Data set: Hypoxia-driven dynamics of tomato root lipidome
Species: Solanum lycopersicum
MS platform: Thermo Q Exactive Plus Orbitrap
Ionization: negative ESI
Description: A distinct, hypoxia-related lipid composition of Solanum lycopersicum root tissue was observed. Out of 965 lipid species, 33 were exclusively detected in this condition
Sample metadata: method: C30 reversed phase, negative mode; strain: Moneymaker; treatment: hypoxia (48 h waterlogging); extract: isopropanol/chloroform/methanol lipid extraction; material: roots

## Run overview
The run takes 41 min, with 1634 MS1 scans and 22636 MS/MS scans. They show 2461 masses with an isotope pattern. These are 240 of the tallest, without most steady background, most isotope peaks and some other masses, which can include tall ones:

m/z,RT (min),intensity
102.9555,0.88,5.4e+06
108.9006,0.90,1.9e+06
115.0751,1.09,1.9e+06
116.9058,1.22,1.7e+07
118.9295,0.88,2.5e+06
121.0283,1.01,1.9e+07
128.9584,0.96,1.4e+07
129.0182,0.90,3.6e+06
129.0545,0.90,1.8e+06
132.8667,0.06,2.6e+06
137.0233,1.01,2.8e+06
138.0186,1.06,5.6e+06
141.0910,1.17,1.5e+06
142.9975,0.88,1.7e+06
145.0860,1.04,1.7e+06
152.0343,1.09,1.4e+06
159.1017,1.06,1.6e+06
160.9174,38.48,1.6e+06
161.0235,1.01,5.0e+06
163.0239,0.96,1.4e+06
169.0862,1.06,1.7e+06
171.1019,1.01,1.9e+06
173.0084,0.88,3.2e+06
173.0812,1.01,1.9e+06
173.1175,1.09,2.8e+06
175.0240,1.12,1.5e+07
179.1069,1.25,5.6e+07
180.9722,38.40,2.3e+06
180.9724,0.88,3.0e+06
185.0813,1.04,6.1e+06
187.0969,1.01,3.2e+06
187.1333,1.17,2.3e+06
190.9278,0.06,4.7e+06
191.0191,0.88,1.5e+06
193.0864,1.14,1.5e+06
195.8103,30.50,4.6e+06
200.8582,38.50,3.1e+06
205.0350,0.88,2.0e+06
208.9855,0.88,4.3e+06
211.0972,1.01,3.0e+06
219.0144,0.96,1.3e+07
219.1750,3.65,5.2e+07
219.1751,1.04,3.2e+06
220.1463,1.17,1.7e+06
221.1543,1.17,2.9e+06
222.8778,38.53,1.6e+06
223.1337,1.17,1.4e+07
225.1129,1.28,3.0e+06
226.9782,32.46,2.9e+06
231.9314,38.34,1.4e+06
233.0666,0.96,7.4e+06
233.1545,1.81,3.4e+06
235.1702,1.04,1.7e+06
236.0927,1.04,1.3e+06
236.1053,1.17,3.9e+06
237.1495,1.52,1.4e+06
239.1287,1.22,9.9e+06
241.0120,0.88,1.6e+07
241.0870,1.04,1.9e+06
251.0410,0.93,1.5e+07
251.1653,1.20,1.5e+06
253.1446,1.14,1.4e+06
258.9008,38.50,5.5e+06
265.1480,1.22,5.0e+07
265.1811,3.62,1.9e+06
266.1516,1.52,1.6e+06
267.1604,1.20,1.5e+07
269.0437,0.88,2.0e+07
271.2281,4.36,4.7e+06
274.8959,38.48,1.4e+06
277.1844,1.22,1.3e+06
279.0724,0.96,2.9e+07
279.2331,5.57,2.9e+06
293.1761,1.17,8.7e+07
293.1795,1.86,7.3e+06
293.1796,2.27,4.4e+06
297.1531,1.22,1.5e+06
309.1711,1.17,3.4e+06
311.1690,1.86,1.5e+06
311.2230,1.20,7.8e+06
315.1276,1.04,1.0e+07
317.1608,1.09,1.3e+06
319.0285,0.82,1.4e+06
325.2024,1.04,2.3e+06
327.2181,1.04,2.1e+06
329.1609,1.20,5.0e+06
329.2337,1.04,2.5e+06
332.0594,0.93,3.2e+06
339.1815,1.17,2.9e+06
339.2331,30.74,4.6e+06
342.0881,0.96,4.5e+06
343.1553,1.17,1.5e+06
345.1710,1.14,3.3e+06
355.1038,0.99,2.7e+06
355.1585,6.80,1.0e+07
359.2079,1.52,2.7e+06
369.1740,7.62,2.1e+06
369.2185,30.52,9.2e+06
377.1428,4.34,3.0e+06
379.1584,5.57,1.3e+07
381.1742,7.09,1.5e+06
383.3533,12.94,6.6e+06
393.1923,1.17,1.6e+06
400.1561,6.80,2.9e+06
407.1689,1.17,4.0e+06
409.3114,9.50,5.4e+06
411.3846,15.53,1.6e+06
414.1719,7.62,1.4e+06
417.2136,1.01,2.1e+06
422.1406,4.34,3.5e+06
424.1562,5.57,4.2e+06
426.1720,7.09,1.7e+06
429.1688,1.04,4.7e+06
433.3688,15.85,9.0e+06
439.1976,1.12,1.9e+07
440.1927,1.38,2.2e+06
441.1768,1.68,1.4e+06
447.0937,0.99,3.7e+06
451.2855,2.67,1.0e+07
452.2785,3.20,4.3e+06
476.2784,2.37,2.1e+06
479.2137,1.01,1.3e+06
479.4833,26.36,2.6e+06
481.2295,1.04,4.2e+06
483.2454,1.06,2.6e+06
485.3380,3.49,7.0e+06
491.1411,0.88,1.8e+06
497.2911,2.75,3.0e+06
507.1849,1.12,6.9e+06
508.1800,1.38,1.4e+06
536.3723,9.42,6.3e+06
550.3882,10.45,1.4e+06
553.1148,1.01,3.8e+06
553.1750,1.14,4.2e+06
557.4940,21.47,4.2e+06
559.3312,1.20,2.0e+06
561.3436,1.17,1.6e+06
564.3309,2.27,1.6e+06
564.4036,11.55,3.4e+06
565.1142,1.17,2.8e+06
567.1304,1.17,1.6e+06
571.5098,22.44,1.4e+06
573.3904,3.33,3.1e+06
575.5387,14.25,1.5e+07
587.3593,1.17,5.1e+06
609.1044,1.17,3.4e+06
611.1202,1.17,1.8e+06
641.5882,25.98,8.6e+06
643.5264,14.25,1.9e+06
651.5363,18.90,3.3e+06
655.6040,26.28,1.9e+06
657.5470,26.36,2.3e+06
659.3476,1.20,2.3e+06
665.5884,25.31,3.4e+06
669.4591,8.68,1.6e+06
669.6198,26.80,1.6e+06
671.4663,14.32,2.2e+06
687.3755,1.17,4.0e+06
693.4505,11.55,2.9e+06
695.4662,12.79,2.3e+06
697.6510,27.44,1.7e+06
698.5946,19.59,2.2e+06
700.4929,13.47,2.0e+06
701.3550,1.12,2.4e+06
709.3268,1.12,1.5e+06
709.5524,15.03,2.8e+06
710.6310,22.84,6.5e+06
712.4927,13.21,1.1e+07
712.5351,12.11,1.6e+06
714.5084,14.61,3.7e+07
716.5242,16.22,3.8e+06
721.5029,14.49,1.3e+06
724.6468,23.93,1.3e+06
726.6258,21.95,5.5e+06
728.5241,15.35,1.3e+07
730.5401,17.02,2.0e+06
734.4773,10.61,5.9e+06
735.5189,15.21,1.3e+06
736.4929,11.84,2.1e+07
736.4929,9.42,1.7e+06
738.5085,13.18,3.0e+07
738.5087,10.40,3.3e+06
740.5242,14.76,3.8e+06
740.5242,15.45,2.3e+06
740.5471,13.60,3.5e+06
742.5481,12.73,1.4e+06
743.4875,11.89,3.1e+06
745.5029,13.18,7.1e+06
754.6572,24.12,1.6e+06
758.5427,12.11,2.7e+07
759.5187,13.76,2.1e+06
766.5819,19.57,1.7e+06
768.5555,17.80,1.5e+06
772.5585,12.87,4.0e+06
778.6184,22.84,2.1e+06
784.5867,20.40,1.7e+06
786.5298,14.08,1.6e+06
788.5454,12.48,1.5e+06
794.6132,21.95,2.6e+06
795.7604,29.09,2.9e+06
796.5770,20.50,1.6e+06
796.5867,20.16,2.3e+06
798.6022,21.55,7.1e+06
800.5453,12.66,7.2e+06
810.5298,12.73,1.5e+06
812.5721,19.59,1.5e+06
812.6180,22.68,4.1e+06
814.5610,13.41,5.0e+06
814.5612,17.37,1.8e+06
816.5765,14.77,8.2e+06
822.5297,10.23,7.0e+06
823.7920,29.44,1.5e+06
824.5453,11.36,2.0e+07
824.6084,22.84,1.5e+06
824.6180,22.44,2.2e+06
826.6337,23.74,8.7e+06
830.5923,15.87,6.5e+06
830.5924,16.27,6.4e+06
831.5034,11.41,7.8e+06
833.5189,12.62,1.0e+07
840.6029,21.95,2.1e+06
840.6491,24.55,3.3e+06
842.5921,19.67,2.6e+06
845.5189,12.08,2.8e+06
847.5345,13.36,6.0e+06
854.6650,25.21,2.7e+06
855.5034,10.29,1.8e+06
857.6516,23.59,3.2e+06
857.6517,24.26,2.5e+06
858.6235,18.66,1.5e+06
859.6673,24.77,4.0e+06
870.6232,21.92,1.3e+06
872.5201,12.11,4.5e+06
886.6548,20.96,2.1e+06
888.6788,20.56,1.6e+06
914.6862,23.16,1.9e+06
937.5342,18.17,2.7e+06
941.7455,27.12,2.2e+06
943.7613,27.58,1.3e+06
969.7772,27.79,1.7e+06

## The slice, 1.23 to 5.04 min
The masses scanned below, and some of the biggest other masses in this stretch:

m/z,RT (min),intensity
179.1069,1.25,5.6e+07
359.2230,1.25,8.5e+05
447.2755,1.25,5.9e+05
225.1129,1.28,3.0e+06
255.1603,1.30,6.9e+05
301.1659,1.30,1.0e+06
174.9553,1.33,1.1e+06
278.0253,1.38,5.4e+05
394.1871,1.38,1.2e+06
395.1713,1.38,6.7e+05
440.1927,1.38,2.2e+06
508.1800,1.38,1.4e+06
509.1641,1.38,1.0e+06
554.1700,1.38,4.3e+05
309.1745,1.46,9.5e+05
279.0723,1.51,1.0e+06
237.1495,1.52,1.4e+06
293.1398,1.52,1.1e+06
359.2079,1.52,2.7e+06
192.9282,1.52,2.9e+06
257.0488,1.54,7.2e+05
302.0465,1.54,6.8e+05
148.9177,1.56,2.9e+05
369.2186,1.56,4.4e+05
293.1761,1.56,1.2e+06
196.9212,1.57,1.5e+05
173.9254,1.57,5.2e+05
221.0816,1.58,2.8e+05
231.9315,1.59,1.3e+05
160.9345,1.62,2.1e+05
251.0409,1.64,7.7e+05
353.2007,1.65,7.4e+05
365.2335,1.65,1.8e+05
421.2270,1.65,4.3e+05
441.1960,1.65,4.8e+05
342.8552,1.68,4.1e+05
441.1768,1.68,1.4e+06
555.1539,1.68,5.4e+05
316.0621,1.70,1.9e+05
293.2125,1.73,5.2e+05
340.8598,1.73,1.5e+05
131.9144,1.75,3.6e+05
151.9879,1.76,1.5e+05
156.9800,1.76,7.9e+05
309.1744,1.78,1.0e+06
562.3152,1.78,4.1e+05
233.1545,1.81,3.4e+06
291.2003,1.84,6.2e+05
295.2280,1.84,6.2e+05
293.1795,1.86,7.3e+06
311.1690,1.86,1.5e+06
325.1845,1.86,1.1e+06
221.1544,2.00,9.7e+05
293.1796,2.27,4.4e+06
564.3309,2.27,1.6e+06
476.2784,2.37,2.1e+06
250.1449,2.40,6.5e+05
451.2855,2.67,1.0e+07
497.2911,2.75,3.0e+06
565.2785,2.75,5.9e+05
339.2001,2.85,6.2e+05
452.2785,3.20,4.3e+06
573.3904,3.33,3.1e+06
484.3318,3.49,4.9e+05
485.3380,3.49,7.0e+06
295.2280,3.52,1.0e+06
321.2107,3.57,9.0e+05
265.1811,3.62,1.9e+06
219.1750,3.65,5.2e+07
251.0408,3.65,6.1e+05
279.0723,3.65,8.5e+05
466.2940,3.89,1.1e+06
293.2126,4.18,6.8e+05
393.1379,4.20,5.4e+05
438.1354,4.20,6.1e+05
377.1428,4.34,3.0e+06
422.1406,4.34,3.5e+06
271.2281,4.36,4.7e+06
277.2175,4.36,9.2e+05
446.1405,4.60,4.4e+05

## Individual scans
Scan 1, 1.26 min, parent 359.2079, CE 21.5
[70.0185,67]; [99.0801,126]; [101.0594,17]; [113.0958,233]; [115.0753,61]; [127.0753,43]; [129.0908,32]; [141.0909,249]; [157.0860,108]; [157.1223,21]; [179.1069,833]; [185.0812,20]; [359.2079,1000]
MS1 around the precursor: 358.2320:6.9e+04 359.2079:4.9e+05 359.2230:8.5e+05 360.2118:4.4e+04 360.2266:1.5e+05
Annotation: Best ion formula, uncertain: C18H31O7-. Estimated probability 0.79. The spectrum may be mixed.
Peak assignments:
- 157.0860 = C8H13O3-
- 179.1069 = C11H15O2- loss of C7H16O5
- 359.2079 = precursor

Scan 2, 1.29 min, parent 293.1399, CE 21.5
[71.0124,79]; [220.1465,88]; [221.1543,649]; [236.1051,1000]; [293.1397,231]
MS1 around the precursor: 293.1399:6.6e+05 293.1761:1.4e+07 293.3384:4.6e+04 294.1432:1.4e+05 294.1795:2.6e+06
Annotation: Formula candidates: C16H21O5-, score 0.94. If right, neutral C16H22O5, [M-H]-. The spectrum may be mixed.

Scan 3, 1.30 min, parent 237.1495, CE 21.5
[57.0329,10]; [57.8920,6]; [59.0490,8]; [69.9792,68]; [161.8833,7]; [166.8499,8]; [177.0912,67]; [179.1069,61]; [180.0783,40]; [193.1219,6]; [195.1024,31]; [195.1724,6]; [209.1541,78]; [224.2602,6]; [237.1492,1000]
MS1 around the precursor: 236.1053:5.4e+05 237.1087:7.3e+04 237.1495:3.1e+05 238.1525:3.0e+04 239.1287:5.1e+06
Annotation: Ion C14H21O3-, likely [M-H]- of C14H22O3; structure open. Estimated probability 0.84.
Peak assignments:
- 177.0912 = C11H13O2- loss of C3H8O
- 179.1069 = C11H15O2- loss of C3H6O
- 180.0783 = C10H12O3-•
- 195.1024 = C11H15O3- loss of C3H6
- 209.1541 = C13H21O2- loss of CO
- 237.1492 = precursor

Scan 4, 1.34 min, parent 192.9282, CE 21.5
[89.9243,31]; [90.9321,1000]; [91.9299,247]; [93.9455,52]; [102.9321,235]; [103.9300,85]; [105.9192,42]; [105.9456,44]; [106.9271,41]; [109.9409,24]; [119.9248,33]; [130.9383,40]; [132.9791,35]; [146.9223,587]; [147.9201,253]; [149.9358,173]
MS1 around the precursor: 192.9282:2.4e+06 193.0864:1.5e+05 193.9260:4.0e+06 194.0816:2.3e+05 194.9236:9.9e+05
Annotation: Reads as inorganic or metal-containing ion. Estimated probability 0.80.

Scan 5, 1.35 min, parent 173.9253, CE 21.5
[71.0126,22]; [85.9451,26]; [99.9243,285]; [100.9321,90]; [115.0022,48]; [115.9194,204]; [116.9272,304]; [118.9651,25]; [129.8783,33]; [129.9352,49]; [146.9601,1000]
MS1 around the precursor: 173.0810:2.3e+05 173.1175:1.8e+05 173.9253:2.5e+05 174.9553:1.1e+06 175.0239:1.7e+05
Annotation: Reads as inorganic or metal-containing ion. Estimated probability 0.80.

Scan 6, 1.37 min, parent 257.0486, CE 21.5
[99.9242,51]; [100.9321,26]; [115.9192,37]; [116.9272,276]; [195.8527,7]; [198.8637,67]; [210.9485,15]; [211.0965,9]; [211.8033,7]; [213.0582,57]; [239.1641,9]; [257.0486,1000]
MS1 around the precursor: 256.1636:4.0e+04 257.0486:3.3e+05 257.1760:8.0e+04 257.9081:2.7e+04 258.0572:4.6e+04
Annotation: Reads as inorganic or metal-containing ion. Estimated probability 0.80.

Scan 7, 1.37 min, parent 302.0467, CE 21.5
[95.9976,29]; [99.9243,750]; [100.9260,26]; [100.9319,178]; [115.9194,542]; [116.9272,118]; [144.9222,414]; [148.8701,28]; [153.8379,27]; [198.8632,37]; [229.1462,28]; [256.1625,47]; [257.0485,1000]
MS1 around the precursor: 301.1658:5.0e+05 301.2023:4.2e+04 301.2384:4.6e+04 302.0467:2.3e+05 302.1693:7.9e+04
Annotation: Reads as inorganic or metal-containing ion. Estimated probability 0.80.

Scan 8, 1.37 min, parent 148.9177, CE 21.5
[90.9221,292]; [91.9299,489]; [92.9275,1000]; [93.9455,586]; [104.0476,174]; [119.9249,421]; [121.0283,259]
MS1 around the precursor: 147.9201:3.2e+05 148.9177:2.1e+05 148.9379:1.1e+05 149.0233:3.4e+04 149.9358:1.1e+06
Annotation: Reads as inorganic or metal-containing ion. Estimated probability 0.80.

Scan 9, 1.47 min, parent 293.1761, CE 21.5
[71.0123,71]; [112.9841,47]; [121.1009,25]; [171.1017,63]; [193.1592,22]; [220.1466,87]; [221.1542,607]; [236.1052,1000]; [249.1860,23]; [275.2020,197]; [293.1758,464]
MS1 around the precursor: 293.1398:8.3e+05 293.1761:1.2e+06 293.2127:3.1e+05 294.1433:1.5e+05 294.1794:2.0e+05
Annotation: Ion C17H25O4-, likely [M-H]- of C17H26O4; structure open. Estimated probability 0.97.
Possible structures for C17H26O4 [M-H]- (probability):
- CC(C)(C)C1=CC(O)(CCC(=O)O)C=C(C(C)(C)C)C1=O, p=0.36
- CCOC(=O)C1=CC(O)(C(C)(C)C)C(=O)C(C(C)(C)C)=C1, p=0.04
- (3,5-ditert-butyl-4-hydroxyphenyl) 3-hydroxypropanoate, CC(C)(C)c1cc(OC(=O)CCO)cc(C(C)(C)C)c1O, p=0.04
- other, p=0.56
Peak assignments:
- 171.1017 = C9H15O3- loss of C8H10O
- 221.1542 = C14H21O2- loss of C3H4O2
- 236.1052 = C13H16O4-•
- 293.1758 = precursor

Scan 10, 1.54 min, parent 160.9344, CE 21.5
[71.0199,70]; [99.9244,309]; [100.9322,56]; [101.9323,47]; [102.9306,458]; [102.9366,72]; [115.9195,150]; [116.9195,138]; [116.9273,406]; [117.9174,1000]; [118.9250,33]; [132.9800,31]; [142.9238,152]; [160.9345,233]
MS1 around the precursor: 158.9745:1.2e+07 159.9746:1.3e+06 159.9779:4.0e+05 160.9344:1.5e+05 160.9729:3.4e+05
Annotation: Reads as inorganic or metal-containing ion. Estimated probability 0.80. The spectrum may be mixed.

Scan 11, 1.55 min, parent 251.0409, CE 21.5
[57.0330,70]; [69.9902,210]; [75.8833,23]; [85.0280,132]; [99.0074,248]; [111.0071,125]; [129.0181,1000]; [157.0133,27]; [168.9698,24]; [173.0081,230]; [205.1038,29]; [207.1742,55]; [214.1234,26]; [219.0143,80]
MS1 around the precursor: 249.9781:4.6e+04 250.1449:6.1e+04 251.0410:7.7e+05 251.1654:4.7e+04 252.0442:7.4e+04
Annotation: Ion formula C8H11O9-; adduct and structure open.

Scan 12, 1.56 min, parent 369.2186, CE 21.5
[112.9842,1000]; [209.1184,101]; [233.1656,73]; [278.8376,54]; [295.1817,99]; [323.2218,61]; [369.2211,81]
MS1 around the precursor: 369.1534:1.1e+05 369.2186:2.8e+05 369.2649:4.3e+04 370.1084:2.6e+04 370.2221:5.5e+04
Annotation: Best ion formula, uncertain: C22H29N2O3-. A better scan would help confirm this. Some main peaks are unassigned, so the spectrum may be mixed.

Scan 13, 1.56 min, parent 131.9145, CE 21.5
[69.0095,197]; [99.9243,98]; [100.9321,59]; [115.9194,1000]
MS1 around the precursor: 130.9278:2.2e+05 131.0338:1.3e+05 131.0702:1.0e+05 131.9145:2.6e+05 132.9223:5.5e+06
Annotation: Reads as inorganic or metal-containing ion. A better scan would help confirm this. Estimated probability 0.78.

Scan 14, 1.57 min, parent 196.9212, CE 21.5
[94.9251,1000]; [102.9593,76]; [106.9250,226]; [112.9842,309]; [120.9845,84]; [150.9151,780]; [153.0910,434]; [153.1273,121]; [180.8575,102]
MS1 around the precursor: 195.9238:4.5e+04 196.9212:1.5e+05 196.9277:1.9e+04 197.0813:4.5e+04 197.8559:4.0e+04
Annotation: Reads as inorganic or metal-containing ion. Estimated probability 0.80.

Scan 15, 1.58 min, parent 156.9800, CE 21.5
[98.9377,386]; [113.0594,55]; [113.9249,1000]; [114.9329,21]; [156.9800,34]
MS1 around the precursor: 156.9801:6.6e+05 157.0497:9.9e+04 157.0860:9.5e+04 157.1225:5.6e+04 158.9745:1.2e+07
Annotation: Reads as inorganic or metal-containing ion. Estimated probability 0.80.

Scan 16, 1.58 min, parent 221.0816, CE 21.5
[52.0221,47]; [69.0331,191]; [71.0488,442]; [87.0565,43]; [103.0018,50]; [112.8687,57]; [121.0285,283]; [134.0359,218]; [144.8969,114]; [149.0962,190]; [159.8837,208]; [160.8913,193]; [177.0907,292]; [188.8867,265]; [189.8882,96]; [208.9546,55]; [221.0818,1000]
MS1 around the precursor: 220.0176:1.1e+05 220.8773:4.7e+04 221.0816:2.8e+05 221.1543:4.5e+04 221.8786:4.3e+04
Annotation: Tentatively Monobutyl phthalate, CCCCOC(=O)c1ccccc1C(=O)O (C12H14O4, [M-H]-).

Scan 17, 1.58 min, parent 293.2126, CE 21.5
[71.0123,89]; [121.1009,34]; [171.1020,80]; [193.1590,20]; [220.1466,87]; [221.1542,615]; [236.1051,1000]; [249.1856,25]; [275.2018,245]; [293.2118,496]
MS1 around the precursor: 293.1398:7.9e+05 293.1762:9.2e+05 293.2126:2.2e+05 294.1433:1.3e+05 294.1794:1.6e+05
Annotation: Ion C18H29O3-, likely [M-H]- of C18H30O3; structure open. The spectrum may be mixed.

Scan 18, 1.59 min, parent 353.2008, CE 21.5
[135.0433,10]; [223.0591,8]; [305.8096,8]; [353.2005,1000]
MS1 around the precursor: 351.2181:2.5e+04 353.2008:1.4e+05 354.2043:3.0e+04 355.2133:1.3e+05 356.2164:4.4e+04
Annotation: Best ion formula, uncertain: C16H33O6S-. This ion alone may not settle the call.

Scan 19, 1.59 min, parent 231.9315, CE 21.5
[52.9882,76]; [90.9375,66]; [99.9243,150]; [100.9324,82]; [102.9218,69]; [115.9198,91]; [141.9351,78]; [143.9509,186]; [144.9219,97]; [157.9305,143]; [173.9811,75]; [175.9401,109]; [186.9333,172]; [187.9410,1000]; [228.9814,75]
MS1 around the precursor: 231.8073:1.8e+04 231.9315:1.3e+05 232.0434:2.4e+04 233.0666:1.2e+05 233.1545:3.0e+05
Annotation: Reads as inorganic or metal-containing ion. Estimated probability 0.80.

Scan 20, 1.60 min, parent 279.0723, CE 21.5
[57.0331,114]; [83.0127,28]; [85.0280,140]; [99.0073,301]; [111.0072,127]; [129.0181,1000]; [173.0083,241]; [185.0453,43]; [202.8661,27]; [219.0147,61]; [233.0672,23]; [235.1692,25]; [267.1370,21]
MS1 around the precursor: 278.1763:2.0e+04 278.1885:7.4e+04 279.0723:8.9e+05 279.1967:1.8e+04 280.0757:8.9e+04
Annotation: Ion formula C10H15O9-; adduct and structure open.

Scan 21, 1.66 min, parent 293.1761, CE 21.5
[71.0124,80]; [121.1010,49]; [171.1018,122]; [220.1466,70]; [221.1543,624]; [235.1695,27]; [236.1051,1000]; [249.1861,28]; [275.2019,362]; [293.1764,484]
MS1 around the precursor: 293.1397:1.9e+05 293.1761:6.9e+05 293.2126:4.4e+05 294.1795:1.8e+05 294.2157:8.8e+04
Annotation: Ion C17H25O4-, likely [M-H]- of C17H26O4; structure open. Estimated probability 0.96.
Possible structures for C17H26O4 [M-H]- (probability):
- CC(C)(C)C1=CC(O)(CCC(=O)O)C=C(C(C)(C)C)C1=O, p=0.36
- CCOC(=O)C1=CC(O)(C(C)(C)C)C(=O)C(C(C)(C)C)=C1, p=0.04
- (3,5-ditert-butyl-4-hydroxyphenyl) 3-hydroxypropanoate, CC(C)(C)c1cc(OC(=O)CCO)cc(C(C)(C)C)c1O, p=0.04
- other, p=0.56
Peak assignments:
- 171.1018 = C9H15O3- loss of C8H10O
- 221.1543 = C14H21O2- loss of C3H4O2
- 236.1051 = C13H16O4-•
- 293.1764 = precursor

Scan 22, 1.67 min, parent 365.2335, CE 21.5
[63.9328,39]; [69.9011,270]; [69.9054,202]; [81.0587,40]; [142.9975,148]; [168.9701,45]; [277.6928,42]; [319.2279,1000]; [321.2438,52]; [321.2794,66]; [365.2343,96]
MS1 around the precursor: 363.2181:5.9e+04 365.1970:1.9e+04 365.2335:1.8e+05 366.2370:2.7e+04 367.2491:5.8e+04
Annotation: Best ion formula, uncertain: C21H33O5-. Estimated probability 0.80.
Peak assignments:
- 319.2279 = C20H31O3- loss of CH2O2
- 321.2438 = C20H33O3- loss of CO2
- 365.2343 = precursor

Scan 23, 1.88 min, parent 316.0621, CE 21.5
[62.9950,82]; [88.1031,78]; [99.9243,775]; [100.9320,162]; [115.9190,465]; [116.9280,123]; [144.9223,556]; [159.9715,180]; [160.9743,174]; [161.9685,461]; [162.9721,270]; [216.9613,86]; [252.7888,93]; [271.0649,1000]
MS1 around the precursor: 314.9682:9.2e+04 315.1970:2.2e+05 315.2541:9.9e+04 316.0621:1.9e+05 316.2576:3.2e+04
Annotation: Reads as inorganic or metal-containing ion. Estimated probability 0.80.

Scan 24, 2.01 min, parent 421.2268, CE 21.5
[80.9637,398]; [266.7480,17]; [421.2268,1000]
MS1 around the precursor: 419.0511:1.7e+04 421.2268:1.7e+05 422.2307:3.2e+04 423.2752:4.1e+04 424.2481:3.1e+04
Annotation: Ion formula C20H37O7S-; adduct and structure open. A better scan would help confirm this.

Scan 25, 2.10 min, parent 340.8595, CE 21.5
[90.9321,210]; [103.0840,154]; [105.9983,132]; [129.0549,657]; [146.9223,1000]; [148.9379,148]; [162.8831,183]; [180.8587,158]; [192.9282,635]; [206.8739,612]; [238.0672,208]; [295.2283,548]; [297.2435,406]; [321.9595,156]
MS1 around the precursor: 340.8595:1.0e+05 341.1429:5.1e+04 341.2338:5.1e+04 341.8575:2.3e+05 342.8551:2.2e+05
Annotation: Reads as inorganic or metal-containing ion. Estimated probability 0.80.

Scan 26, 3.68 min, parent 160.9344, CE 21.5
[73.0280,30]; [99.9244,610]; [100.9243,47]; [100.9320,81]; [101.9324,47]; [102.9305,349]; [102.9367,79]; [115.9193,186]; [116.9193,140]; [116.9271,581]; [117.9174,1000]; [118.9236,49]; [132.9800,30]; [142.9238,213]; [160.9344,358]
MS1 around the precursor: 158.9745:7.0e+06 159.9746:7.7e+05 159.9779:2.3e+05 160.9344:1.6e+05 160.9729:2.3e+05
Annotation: Reads as inorganic or metal-containing ion. Estimated probability 0.80. The spectrum may be mixed.

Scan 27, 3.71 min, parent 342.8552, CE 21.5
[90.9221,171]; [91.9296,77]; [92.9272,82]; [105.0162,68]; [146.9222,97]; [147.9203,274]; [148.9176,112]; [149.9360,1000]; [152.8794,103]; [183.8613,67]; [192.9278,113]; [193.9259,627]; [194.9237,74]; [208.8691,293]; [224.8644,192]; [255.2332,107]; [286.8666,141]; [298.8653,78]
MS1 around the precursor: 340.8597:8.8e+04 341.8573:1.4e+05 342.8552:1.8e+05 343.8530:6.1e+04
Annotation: Reads as inorganic or metal-containing ion. Estimated probability 0.80.

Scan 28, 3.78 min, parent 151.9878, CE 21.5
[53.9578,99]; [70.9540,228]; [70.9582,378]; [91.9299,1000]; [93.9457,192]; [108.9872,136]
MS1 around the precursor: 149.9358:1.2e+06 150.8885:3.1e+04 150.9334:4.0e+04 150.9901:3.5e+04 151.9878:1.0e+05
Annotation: Reads as inorganic or metal-containing ion. Estimated probability 0.80.

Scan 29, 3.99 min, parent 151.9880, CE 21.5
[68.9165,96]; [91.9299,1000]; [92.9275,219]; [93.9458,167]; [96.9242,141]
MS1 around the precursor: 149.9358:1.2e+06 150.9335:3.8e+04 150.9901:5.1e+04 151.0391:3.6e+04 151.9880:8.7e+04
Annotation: Reads as inorganic or metal-containing ion. Estimated probability 0.80.

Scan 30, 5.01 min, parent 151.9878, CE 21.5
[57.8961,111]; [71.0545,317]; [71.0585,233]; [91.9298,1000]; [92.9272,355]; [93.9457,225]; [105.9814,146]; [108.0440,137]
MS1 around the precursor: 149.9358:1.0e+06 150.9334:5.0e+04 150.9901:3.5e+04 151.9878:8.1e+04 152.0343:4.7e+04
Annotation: Reads as inorganic or metal-containing ion. Estimated probability 0.80.

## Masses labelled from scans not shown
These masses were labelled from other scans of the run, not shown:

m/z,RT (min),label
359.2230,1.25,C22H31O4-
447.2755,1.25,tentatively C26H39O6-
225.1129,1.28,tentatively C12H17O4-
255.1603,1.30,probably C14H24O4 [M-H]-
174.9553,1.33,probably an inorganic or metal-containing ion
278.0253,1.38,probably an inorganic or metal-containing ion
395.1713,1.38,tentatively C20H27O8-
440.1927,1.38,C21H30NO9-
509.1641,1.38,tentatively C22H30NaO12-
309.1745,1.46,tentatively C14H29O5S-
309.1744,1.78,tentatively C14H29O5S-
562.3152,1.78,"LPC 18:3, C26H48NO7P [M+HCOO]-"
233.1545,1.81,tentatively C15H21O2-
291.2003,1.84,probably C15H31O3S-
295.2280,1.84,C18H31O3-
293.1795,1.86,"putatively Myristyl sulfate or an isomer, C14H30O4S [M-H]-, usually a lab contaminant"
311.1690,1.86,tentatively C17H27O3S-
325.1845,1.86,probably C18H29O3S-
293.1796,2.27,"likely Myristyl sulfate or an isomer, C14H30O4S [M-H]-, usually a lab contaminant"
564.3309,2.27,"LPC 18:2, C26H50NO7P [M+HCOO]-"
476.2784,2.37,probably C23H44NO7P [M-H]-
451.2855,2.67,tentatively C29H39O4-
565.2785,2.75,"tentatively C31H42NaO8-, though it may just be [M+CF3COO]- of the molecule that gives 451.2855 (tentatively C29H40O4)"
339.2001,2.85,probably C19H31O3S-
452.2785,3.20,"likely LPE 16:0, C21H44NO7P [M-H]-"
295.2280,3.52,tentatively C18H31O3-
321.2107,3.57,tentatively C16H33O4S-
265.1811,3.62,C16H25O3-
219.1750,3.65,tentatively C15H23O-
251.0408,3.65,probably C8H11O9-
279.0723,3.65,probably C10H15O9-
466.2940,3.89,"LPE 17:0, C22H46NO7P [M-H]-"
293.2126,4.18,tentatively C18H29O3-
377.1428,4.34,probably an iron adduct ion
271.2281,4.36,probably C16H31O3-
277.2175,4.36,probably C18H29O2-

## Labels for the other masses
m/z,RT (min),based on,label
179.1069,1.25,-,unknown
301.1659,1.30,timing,probably [M+HCOO]- of the molecule that gives 255.1603 (C14H24O4)
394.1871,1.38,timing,probably [M-H]- of the molecule that gives 440.1927 (C20H29NO7)
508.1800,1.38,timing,probably [M+HCOO+HCOONa]- of the molecule that gives 440.1927 (C20H29NO7)
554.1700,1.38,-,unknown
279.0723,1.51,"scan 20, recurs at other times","probably C10H15O9- (perhaps background, or a peak's tail)"
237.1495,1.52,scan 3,probably C14H22O3 [M-H]-
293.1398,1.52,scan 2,unknown
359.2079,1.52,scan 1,tentatively C18H31O7- (the spectrum may be mixed)
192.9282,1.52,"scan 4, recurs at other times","probably an inorganic or metal-containing ion (perhaps background, or a peak's tail)"
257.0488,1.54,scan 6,probably an inorganic or metal-containing ion
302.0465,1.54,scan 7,probably an inorganic or metal-containing ion
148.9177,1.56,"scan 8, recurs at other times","probably an inorganic or metal-containing ion (perhaps background, or a peak's tail)"
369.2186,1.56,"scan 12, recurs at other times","tentatively C22H29N2O3- (the spectrum may be mixed) (perhaps background, or a peak's tail)"
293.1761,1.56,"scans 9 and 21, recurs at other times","probably C17H26O4 [M-H]- (perhaps background, or a peak's tail)"
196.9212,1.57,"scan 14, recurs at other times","probably an inorganic or metal-containing ion (perhaps background, or a peak's tail)"
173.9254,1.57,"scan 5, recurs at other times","probably an inorganic or metal-containing ion (perhaps background, or a peak's tail)"
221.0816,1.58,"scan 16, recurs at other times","tentatively Monobutyl phthalate, C12H14O4 [M-H]-, usually a lab contaminant (perhaps background, or a peak's tail)"
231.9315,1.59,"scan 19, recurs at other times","probably an inorganic or metal-containing ion (perhaps background, or a peak's tail)"
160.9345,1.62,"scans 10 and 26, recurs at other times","probably an inorganic or metal-containing ion (perhaps background, or a peak's tail)"
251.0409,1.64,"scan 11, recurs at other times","probably C8H11O9- (perhaps background, or a peak's tail)"
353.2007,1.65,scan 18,tentatively C16H33O6S-
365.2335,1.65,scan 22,tentatively C21H33O5-
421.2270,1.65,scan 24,probably C20H37O7S-
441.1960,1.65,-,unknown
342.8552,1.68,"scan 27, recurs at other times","probably an inorganic or metal-containing ion (perhaps background, or a peak's tail)"
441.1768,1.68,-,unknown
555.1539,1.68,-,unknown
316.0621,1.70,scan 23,probably an inorganic or metal-containing ion
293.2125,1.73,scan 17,probably C18H30O3 [M-H]- (the spectrum may be mixed)
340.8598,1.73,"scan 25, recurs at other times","probably an inorganic or metal-containing ion (perhaps background, or a peak's tail)"
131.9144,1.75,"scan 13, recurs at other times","probably an inorganic or metal-containing ion (perhaps background, or a peak's tail)"
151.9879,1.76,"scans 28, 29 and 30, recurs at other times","probably an inorganic or metal-containing ion (perhaps background, or a peak's tail)"
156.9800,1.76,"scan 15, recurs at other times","probably an inorganic or metal-containing ion (perhaps background, or a peak's tail)"
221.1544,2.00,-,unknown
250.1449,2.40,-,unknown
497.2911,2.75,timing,probably [M+HCOO]- of the molecule that gives 451.2855 (tentatively C29H40O4)
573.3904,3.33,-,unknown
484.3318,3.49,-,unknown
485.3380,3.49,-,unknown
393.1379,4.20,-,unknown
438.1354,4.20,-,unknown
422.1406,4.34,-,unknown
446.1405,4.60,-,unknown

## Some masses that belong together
- At 1.30 min, 2 masses probably come from one molecule, C14H24O4: 255.1603 [M-H]- and 301.1659 [M+HCOO]-.
- At 1.38 min, 3 masses probably come from one molecule, C20H29NO7: 440.1927 [M+HCOO]-, 394.1871 [M-H]- and 508.1800 [M+HCOO+HCOONa]-.
- At 2.67 min, 2 masses probably come from one molecule, C29H40O4: 451.2855 [M-H]- and 497.2911 [M+HCOO]-.